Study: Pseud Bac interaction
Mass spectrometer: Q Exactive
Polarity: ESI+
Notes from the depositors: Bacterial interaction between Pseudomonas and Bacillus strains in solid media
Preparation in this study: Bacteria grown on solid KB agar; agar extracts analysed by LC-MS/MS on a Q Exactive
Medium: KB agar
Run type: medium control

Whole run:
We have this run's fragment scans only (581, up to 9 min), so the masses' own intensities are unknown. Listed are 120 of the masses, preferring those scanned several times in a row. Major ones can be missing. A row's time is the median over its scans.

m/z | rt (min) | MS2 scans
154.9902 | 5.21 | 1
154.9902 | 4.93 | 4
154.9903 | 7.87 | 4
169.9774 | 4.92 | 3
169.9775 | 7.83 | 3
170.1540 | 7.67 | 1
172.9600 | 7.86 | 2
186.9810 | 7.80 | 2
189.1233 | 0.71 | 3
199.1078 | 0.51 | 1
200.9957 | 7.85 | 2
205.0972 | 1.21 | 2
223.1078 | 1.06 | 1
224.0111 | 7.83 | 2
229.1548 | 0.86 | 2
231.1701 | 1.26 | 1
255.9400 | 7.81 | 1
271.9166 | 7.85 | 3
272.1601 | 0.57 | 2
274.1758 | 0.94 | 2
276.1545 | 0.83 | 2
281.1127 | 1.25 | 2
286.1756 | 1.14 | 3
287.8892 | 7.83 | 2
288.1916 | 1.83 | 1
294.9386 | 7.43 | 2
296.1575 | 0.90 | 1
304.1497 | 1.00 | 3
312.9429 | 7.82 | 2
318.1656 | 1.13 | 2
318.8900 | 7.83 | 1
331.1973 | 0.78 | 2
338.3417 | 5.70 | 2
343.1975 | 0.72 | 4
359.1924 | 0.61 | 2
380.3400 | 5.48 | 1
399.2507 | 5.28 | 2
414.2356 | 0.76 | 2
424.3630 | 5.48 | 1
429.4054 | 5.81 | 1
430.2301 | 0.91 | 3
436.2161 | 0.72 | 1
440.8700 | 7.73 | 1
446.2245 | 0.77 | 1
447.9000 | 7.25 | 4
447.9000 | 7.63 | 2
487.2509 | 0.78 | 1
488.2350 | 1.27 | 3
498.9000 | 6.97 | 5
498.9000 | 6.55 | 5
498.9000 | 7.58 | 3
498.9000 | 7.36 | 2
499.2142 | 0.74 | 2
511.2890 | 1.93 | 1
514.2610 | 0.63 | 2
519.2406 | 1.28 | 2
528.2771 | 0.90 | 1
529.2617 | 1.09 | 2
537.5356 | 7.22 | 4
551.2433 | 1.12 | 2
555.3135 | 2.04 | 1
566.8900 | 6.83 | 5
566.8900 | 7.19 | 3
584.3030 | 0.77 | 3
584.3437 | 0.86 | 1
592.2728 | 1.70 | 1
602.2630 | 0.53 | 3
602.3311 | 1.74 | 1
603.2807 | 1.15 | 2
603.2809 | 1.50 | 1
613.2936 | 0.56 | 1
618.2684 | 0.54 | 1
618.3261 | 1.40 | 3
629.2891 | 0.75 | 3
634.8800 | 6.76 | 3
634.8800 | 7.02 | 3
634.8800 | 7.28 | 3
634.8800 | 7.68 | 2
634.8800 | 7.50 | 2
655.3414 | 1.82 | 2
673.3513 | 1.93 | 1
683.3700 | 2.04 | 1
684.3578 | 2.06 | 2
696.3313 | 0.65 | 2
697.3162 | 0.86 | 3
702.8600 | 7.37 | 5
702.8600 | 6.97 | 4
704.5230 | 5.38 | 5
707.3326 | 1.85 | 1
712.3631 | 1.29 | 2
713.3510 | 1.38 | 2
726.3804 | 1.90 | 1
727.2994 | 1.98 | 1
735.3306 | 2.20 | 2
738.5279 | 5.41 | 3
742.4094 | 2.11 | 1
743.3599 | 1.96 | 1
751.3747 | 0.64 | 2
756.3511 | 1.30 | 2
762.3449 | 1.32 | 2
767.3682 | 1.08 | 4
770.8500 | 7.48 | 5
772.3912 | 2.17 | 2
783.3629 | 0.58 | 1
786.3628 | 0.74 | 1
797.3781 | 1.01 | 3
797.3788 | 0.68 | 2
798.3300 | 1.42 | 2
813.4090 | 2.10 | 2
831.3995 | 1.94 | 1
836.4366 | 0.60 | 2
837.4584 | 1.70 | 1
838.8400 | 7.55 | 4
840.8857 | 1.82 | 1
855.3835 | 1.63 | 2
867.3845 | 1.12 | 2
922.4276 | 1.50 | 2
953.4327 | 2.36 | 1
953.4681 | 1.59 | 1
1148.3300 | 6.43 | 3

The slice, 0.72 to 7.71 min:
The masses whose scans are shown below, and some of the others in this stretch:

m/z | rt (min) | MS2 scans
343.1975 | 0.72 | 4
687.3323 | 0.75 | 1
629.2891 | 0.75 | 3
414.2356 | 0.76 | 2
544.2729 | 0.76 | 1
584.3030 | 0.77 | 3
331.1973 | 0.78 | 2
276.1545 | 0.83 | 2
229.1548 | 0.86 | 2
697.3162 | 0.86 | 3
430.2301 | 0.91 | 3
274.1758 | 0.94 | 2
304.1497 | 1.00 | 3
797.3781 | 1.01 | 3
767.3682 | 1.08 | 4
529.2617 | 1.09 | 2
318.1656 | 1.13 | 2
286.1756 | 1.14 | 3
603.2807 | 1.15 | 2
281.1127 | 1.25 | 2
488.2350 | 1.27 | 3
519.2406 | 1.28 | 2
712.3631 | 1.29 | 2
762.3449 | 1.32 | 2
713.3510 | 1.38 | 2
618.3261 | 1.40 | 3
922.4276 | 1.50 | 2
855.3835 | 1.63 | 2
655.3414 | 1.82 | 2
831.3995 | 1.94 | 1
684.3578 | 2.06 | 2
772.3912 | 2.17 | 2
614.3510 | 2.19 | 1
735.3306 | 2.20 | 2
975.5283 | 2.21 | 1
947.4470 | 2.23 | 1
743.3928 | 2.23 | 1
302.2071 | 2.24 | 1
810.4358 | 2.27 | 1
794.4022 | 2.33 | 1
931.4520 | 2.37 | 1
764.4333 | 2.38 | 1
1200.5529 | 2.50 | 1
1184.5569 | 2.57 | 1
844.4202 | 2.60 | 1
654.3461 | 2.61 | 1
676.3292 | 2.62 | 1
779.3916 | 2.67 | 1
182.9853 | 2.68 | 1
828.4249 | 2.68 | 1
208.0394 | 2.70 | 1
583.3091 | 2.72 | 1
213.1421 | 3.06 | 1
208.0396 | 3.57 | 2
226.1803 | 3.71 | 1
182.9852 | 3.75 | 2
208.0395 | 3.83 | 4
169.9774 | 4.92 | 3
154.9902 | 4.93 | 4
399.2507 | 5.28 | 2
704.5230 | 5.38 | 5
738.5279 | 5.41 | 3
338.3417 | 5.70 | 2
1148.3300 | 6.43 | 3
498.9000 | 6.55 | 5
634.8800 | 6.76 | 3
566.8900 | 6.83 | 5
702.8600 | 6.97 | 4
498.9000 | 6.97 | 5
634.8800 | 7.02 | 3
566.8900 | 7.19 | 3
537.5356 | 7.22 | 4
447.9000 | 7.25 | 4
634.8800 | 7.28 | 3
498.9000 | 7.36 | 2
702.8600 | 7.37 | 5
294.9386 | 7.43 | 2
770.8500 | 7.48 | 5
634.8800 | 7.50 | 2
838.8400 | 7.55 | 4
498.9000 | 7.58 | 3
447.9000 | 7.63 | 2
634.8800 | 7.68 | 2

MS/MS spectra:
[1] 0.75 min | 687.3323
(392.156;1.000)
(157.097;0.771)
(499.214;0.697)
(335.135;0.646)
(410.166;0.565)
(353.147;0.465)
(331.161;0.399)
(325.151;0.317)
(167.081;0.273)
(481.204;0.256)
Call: By mass alone: 167.081 C8H11N2O2+, 157.097 C7H13N2O2+. Candidate ion formulas, none certain: C32H51N2O14+, score 0.30. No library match.

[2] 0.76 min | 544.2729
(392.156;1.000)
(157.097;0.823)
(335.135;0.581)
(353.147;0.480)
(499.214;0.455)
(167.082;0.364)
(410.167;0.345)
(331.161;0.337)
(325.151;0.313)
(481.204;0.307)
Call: Losses from the precursor: C2H7N to 499.214. By mass alone: 167.082 C8H11N2O2+, 157.097 C7H13N2O2+. No formula scored well. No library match.

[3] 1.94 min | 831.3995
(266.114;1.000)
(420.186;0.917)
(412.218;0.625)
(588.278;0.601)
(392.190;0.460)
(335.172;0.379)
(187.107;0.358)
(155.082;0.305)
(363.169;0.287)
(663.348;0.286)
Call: By mass alone: 155.082 C7H11N2O2+. No formula scored well. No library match.

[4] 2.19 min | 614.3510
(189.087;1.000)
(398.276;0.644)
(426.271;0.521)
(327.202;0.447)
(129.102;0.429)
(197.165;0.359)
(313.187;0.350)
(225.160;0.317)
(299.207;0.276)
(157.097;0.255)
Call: C27H48N7O9+; most likely C27H47N7O9 as [M+H]+. No structure assigned. (p = 0.90).
Fragment ions: m/z 299.207 C14H27N4O3+; m/z 225.160 C12H21N2O2+; m/z 197.165 C11H21N2O+; m/z 189.087 C7H13N2O4+; m/z 157.097 C7H13N2O2+; m/z 129.102 C6H13N2O+

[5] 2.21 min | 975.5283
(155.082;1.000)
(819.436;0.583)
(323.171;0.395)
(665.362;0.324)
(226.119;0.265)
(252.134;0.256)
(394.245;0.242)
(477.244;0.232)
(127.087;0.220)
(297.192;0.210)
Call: By mass alone: 155.082 C7H11N2O2+, 127.087 C6H11N2O+. No formula scored well. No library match.

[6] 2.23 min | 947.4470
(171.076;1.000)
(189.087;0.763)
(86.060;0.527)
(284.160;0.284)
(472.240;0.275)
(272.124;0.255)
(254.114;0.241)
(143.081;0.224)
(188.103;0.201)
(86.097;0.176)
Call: [M+H]+ of C42H62N10O15; a weak lead is CC(C)CC(NC(=O)CNC(=O)C1CC(O)CN1C(=O)C(NC(=O)CNC(=O)C1CC(O)CN1C(=O)C(Cc1ccccc1)NC(=O)CN)C(C)O)C(=O)N1CC(O)CC1C(=O)NCC(=O)O or something close to it. (p = 0.56). Class: Carboxylic acids and derivatives.
Fragment ions: m/z 284.160 C13H22N3O4+; m/z 272.124 C11H18N3O5+; m/z 254.114 C11H16N3O4+; m/z 189.087 C7H13N2O4+; m/z 188.103 C7H14N3O3+; m/z 171.076 C7H11N2O3+; m/z 143.081 C6H11N2O2+; m/z 86.097 C5H12N+; m/z 86.060 C4H8NO+

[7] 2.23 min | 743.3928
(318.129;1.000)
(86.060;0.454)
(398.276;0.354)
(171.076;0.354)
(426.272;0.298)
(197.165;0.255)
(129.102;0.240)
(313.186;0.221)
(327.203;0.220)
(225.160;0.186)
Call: By mass alone: 171.076 C7H11N2O3+, 129.102 C6H13N2O+, 86.060 C4H8NO+. No formula scored well. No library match.

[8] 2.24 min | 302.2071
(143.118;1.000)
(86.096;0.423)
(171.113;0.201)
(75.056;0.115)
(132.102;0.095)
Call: C14H28N3O4+; most likely C14H27N3O4 as [M+H]+. No structure assigned. (p = 0.99).
Fragment ions: m/z 171.113 C8H15N2O2+; m/z 143.118 C7H15N2O+; m/z 132.102 C6H14NO2+; m/z 86.096 C5H12N+; m/z 75.056 C2H7N2O+
Structure candidates for C14H27N3O4 [M+H]+, most likely first: Gly-Ile-Ile, CCC(C)C(NC(=O)C(NC(=O)CN)C(C)CC)C(=O)O, p=0.17; Gly-Leu-Ile, CCC(C)C(NC(=O)C(CC(C)C)NC(=O)CN)C(=O)O, p=0.05; Gly-Ile-Leu, CCC(C)C(NC(=O)CN)C(=O)NC(CC(C)C)C(=O)O, p=0.04; other, p=0.74

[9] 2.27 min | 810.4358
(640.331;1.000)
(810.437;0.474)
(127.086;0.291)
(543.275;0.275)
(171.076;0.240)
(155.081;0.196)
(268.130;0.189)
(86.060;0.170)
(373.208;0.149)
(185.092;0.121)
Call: Best ion formula, uncertain: C36H60N9O12+. Another ion of the same compound would help confirm this. (p = 0.57).
Fragment ions: m/z 810.437 C36H60N9O12+ precursor; m/z 185.092 C8H13N2O3+; m/z 171.076 C7H11N2O3+; m/z 155.081 C7H11N2O2+; m/z 127.086 C6H11N2O+; m/z 86.060 C4H8NO+

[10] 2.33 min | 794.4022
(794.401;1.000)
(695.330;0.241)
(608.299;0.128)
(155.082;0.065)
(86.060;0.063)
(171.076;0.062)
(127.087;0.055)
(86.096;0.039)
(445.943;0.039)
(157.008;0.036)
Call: C33H57N9NaO12+; most likely C33H57N9O12 as [M+Na]+. No structure assigned. Another ion of the same compound would help confirm this. (p = 0.75).
Fragment ions: m/z 794.401 C33H57N9NaO12+ precursor; m/z 171.076 C7H11N2O3+; m/z 155.082 C7H11N2O2+; m/z 127.087 C6H11N2O+; m/z 86.096 C5H12N+; m/z 86.060 C4H8NO+

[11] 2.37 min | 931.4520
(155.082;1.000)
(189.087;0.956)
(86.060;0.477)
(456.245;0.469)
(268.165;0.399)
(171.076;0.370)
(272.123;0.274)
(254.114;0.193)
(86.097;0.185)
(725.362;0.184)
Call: By mass alone: 171.076 C7H11N2O3+, 155.082 C7H11N2O2+, 86.097 C5H12N+, 86.060 C4H8NO+. Often a marker: 86.097 (leucine or isoleucine immonium); isomers are possible. No formula scored well. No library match.

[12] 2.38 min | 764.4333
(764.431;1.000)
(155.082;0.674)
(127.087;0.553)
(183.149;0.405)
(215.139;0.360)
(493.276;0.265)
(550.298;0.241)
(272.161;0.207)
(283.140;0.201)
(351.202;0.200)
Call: Best ion formula, uncertain: C35H58N9O10+. (p = 0.77).
Fragment ions: m/z 764.431 C35H58N9O10+ precursor; m/z 550.298 C25H40N7O7+; m/z 215.139 C10H19N2O3+; m/z 183.149 C10H19N2O+; m/z 155.082 C7H11N2O2+; m/z 127.087 C6H11N2O+
Structure candidates for C35H57N9O10 [M+H]+, most likely first: CCC(C)C(NC(=O)C1CCCN1C(=O)CNC(=O)C(C)NC(=O)C1CCCN1C(=O)CN)C(=O)NCC(=O)N1CCCC1C(=O)NC(C(=O)O)C(C)C, p=0.19; CC(C)CC(NC(=O)C1CCCN1C(=O)CNC(=O)C(C)NC(=O)C1CCCN1C(=O)CN)C(=O)NCC(=O)N1CCCC1C(=O)NC(C(=O)O)C(C)C (in silico), p=0.07; other, p=0.74

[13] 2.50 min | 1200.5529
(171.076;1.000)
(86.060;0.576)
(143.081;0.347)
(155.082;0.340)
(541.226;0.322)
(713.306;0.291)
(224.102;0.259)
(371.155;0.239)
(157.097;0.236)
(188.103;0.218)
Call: By mass alone: 171.076 C7H11N2O3+, 157.097 C7H13N2O2+, 155.082 C7H11N2O2+, 143.081 C6H11N2O2+, 86.060 C4H8NO+. No formula scored well. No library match.

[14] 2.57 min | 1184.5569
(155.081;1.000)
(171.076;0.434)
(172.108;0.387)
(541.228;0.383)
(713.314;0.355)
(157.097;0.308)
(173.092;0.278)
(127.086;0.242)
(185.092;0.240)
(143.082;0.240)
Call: By mass alone: 173.092 C7H13N2O3+, 172.108 C7H14N3O2+, 171.076 C7H11N2O3+, 157.097 C7H13N2O2+, 155.081 C7H11N2O2+, 143.082 C6H11N2O2+, 127.086 C6H11N2O+. No formula scored well. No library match.

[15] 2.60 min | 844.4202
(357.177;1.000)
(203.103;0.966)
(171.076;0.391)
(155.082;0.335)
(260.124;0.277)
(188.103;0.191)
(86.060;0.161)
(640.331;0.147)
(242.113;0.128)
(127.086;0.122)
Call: Best ion formula, uncertain: C39H58N9O12+. (p = 0.52).
Fragment ions: m/z 260.124 C10H18N3O5+; m/z 242.113 C10H16N3O4+; m/z 203.103 C8H15N2O4+; m/z 188.103 C7H14N3O3+; m/z 171.076 C7H11N2O3+; m/z 155.082 C7H11N2O2+; m/z 127.086 C6H11N2O+; m/z 86.060 C4H8NO+

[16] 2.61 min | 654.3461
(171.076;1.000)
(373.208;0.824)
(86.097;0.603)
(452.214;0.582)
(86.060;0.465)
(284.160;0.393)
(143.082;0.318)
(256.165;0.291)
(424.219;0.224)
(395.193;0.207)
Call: C29H48N7O10+; most likely C29H47N7O10 as [M+H]+. No structure assigned. (p = 0.82).
Fragment ions: m/z 452.214 C20H30N5O7+; m/z 395.193 C18H27N4O6+; m/z 284.160 C13H22N3O4+; m/z 256.165 C12H22N3O3+; m/z 171.076 C7H11N2O3+; m/z 143.082 C6H11N2O2+; m/z 86.097 C5H12N+; m/z 86.060 C4H8NO+

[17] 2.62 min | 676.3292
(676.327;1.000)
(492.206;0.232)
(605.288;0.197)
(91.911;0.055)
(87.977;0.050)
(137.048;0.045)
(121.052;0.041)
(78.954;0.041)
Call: Elutes with scan 16, and together they fit one molecule, C29H47N7O10, as [M+H]+ there and [M+Na]+ here. That would make the ion C29H47N7NaO10+.
Fragment ions: m/z 676.327 C29H47N7NaO10+ precursor; m/z 137.048 C7H7NO2+•; m/z 121.052 C7H7NO+•

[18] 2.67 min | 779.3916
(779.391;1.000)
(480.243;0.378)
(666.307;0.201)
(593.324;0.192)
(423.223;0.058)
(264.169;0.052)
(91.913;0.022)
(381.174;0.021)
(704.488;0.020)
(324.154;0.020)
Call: Best ion formula, uncertain: C33H56N8NaO12+. Another ion of the same compound would help confirm this. (p = 0.74).
Fragment ions: m/z 779.391 C33H56N8NaO12+ precursor; m/z 264.169 C12H23N3NaO2+

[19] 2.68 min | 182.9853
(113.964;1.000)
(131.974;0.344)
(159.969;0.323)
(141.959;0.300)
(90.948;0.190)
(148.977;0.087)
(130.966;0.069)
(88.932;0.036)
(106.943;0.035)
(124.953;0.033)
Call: Reads as inorganic or metal-containing ion. (p = 0.80)

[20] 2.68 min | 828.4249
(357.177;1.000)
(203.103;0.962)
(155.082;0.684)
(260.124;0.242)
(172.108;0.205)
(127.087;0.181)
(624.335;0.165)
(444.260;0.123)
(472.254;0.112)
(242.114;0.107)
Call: C39H58N9O11+; most likely C39H57N9O11 as [M+H]+. No structure assigned. (p = 0.86).
Fragment ions: m/z 260.124 C10H18N3O5+; m/z 242.114 C10H16N3O4+; m/z 203.103 C8H15N2O4+; m/z 172.108 C7H14N3O2+; m/z 155.082 C7H11N2O2+; m/z 127.087 C6H11N2O+

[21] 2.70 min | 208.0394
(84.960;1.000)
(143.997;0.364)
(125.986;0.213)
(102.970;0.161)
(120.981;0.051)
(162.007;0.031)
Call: Reads as calcium adduct ion (CaC7H10N3O2+). (p = 0.80)

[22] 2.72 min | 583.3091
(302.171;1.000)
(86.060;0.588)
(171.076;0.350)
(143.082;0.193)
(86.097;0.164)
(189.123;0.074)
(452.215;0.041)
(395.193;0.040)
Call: Best ion formula, uncertain: C26H43N6O9+. (p = 0.80).
Fragment ions: m/z 452.215 C20H30N5O7+; m/z 302.171 C13H24N3O5+; m/z 189.123 C8H17N2O3+; m/z 171.076 C7H11N2O3+; m/z 143.082 C6H11N2O2+; m/z 86.097 C5H12N+; m/z 86.060 C4H8NO+

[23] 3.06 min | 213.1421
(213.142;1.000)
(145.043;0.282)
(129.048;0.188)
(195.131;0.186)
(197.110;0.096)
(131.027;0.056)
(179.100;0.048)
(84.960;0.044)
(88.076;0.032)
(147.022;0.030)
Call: Losses from the precursor: H2O to 195.131. No formula scored well. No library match.

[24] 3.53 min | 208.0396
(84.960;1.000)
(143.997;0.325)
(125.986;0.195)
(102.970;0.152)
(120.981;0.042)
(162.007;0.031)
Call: Reads as calcium adduct ion (CaC7H10N3O2+). (p = 0.80)

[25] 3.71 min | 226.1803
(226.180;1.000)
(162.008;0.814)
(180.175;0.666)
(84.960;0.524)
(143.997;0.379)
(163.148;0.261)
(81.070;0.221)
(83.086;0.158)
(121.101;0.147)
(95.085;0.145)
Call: Best ion formula, uncertain: C13H24NO2+. (p = 0.80).
Fragment ions: m/z 226.180 C13H24NO2+ precursor; m/z 180.175 C12H22N+ loss of CH2O2; m/z 163.148 C12H19+ loss of CH5NO2; m/z 121.101 C9H13+; m/z 95.085 C7H11+; m/z 83.086 C6H11+; m/z 81.070 C6H9+

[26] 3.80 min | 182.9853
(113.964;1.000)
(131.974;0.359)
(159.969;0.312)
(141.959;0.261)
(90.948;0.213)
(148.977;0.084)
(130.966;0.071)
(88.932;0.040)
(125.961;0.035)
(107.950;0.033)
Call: Reads as inorganic or metal-containing ion. (p = 0.80)

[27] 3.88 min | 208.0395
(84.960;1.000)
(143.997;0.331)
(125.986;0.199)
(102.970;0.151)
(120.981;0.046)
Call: Reads as calcium adduct ion (CaC7H10N3O2+). (p = 0.80)

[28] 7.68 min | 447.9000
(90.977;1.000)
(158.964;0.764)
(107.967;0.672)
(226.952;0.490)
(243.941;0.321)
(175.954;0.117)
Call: Reads as inorganic or metal-containing ion. (p = 0.80)

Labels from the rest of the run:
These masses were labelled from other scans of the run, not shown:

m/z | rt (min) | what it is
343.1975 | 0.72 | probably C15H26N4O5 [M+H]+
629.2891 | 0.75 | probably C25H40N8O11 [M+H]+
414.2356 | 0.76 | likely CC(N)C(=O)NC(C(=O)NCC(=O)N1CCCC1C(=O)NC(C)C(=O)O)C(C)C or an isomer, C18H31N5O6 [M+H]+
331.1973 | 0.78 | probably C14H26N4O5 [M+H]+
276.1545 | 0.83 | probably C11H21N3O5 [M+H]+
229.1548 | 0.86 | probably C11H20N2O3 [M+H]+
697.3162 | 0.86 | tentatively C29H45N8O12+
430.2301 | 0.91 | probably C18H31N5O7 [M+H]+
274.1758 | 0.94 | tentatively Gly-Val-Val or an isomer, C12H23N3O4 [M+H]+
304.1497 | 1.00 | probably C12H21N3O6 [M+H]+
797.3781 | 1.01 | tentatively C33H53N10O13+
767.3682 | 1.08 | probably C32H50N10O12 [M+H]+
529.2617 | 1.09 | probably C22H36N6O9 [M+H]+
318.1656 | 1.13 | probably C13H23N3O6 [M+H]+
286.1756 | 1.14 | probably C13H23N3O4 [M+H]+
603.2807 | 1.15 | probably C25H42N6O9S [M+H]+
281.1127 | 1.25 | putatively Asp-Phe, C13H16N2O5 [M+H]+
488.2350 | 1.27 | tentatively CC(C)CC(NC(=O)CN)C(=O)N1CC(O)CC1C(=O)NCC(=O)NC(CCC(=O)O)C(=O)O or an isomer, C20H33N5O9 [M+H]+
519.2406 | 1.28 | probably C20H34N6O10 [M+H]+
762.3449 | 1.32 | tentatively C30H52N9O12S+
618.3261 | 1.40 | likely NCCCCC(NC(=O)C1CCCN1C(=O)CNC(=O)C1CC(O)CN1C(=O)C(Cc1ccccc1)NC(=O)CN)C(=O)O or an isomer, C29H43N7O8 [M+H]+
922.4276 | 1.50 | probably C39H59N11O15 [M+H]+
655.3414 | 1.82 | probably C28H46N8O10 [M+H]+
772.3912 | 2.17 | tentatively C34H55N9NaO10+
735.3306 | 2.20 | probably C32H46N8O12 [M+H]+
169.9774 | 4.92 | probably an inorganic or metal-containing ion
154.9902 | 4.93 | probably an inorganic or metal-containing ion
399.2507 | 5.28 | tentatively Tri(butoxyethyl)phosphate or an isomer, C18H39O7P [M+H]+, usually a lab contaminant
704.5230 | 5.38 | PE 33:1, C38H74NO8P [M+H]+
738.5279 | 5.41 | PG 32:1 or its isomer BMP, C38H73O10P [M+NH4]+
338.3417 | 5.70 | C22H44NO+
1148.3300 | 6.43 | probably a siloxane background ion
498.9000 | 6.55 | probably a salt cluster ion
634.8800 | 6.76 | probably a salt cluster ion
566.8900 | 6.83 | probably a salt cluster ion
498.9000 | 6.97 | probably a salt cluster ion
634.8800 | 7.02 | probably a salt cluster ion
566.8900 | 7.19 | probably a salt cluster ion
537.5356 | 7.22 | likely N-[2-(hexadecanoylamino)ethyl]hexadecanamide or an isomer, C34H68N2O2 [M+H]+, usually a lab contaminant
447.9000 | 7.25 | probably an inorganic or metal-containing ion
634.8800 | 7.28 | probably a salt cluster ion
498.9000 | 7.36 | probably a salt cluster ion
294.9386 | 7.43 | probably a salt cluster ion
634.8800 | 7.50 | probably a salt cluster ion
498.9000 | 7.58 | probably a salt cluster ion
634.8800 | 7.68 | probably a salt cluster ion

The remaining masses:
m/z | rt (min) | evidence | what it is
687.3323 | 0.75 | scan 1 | unknown
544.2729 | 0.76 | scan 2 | unknown
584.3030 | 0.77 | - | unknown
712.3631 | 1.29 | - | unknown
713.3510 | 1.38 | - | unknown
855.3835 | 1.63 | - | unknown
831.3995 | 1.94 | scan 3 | unknown
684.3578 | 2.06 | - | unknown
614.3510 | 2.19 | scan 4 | probably C27H47N7O9 [M+H]+
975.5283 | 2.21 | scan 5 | unknown
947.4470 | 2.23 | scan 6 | tentatively CC(C)CC(NC(=O)CNC(=O)C1CC(O)CN1C(=O)C(NC(=O)CNC(=O)C1CC(O)CN1C(=O)C(Cc1ccccc1)NC(=O)CN)C(C)O)C(=O)N1CC(O)CC1C(=O)NCC(=O)O or an isomer, C42H62N10O15 [M+H]+
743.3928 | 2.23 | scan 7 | unknown
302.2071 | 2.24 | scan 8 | probably C14H27N3O4 [M+H]+
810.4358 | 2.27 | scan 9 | tentatively C36H60N9O12+
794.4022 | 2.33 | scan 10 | probably C33H57N9O12 [M+Na]+
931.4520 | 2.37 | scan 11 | unknown
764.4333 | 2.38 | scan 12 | tentatively C35H58N9O10+
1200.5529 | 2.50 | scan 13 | unknown
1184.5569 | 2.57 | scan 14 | unknown
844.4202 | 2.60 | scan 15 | tentatively C39H58N9O12+
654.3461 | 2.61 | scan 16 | probably C29H47N7O10 [M+H]+
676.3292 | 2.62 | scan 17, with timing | probably [M+Na]+ of the molecule that gives 654.3461 (C29H47N7O10)
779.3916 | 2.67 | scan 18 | tentatively C33H56N8NaO12+
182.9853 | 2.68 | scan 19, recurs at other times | probably an inorganic or metal-containing ion (perhaps background, or a peak's tail)
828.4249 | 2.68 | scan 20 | probably C39H57N9O11 [M+H]+
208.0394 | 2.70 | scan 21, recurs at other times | probably a calcium adduct ion (perhaps background, or a peak's tail)
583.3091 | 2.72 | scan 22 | tentatively C26H43N6O9+
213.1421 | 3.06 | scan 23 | unknown
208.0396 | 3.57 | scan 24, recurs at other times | probably a calcium adduct ion (perhaps background, or a peak's tail)
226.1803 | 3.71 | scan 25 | tentatively C13H24NO2+
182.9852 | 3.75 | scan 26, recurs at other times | probably an inorganic or metal-containing ion (perhaps background, or a peak's tail)
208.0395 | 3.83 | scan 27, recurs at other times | probably a calcium adduct ion (perhaps background, or a peak's tail)
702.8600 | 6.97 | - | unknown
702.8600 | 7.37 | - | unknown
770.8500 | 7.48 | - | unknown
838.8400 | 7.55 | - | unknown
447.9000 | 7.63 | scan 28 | probably an inorganic or metal-containing ion

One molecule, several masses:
- At 2.61 min, 2 masses probably come from one molecule, C29H47N7O10: 654.3461 [M+H]+ and 676.3292 [M+Na]+.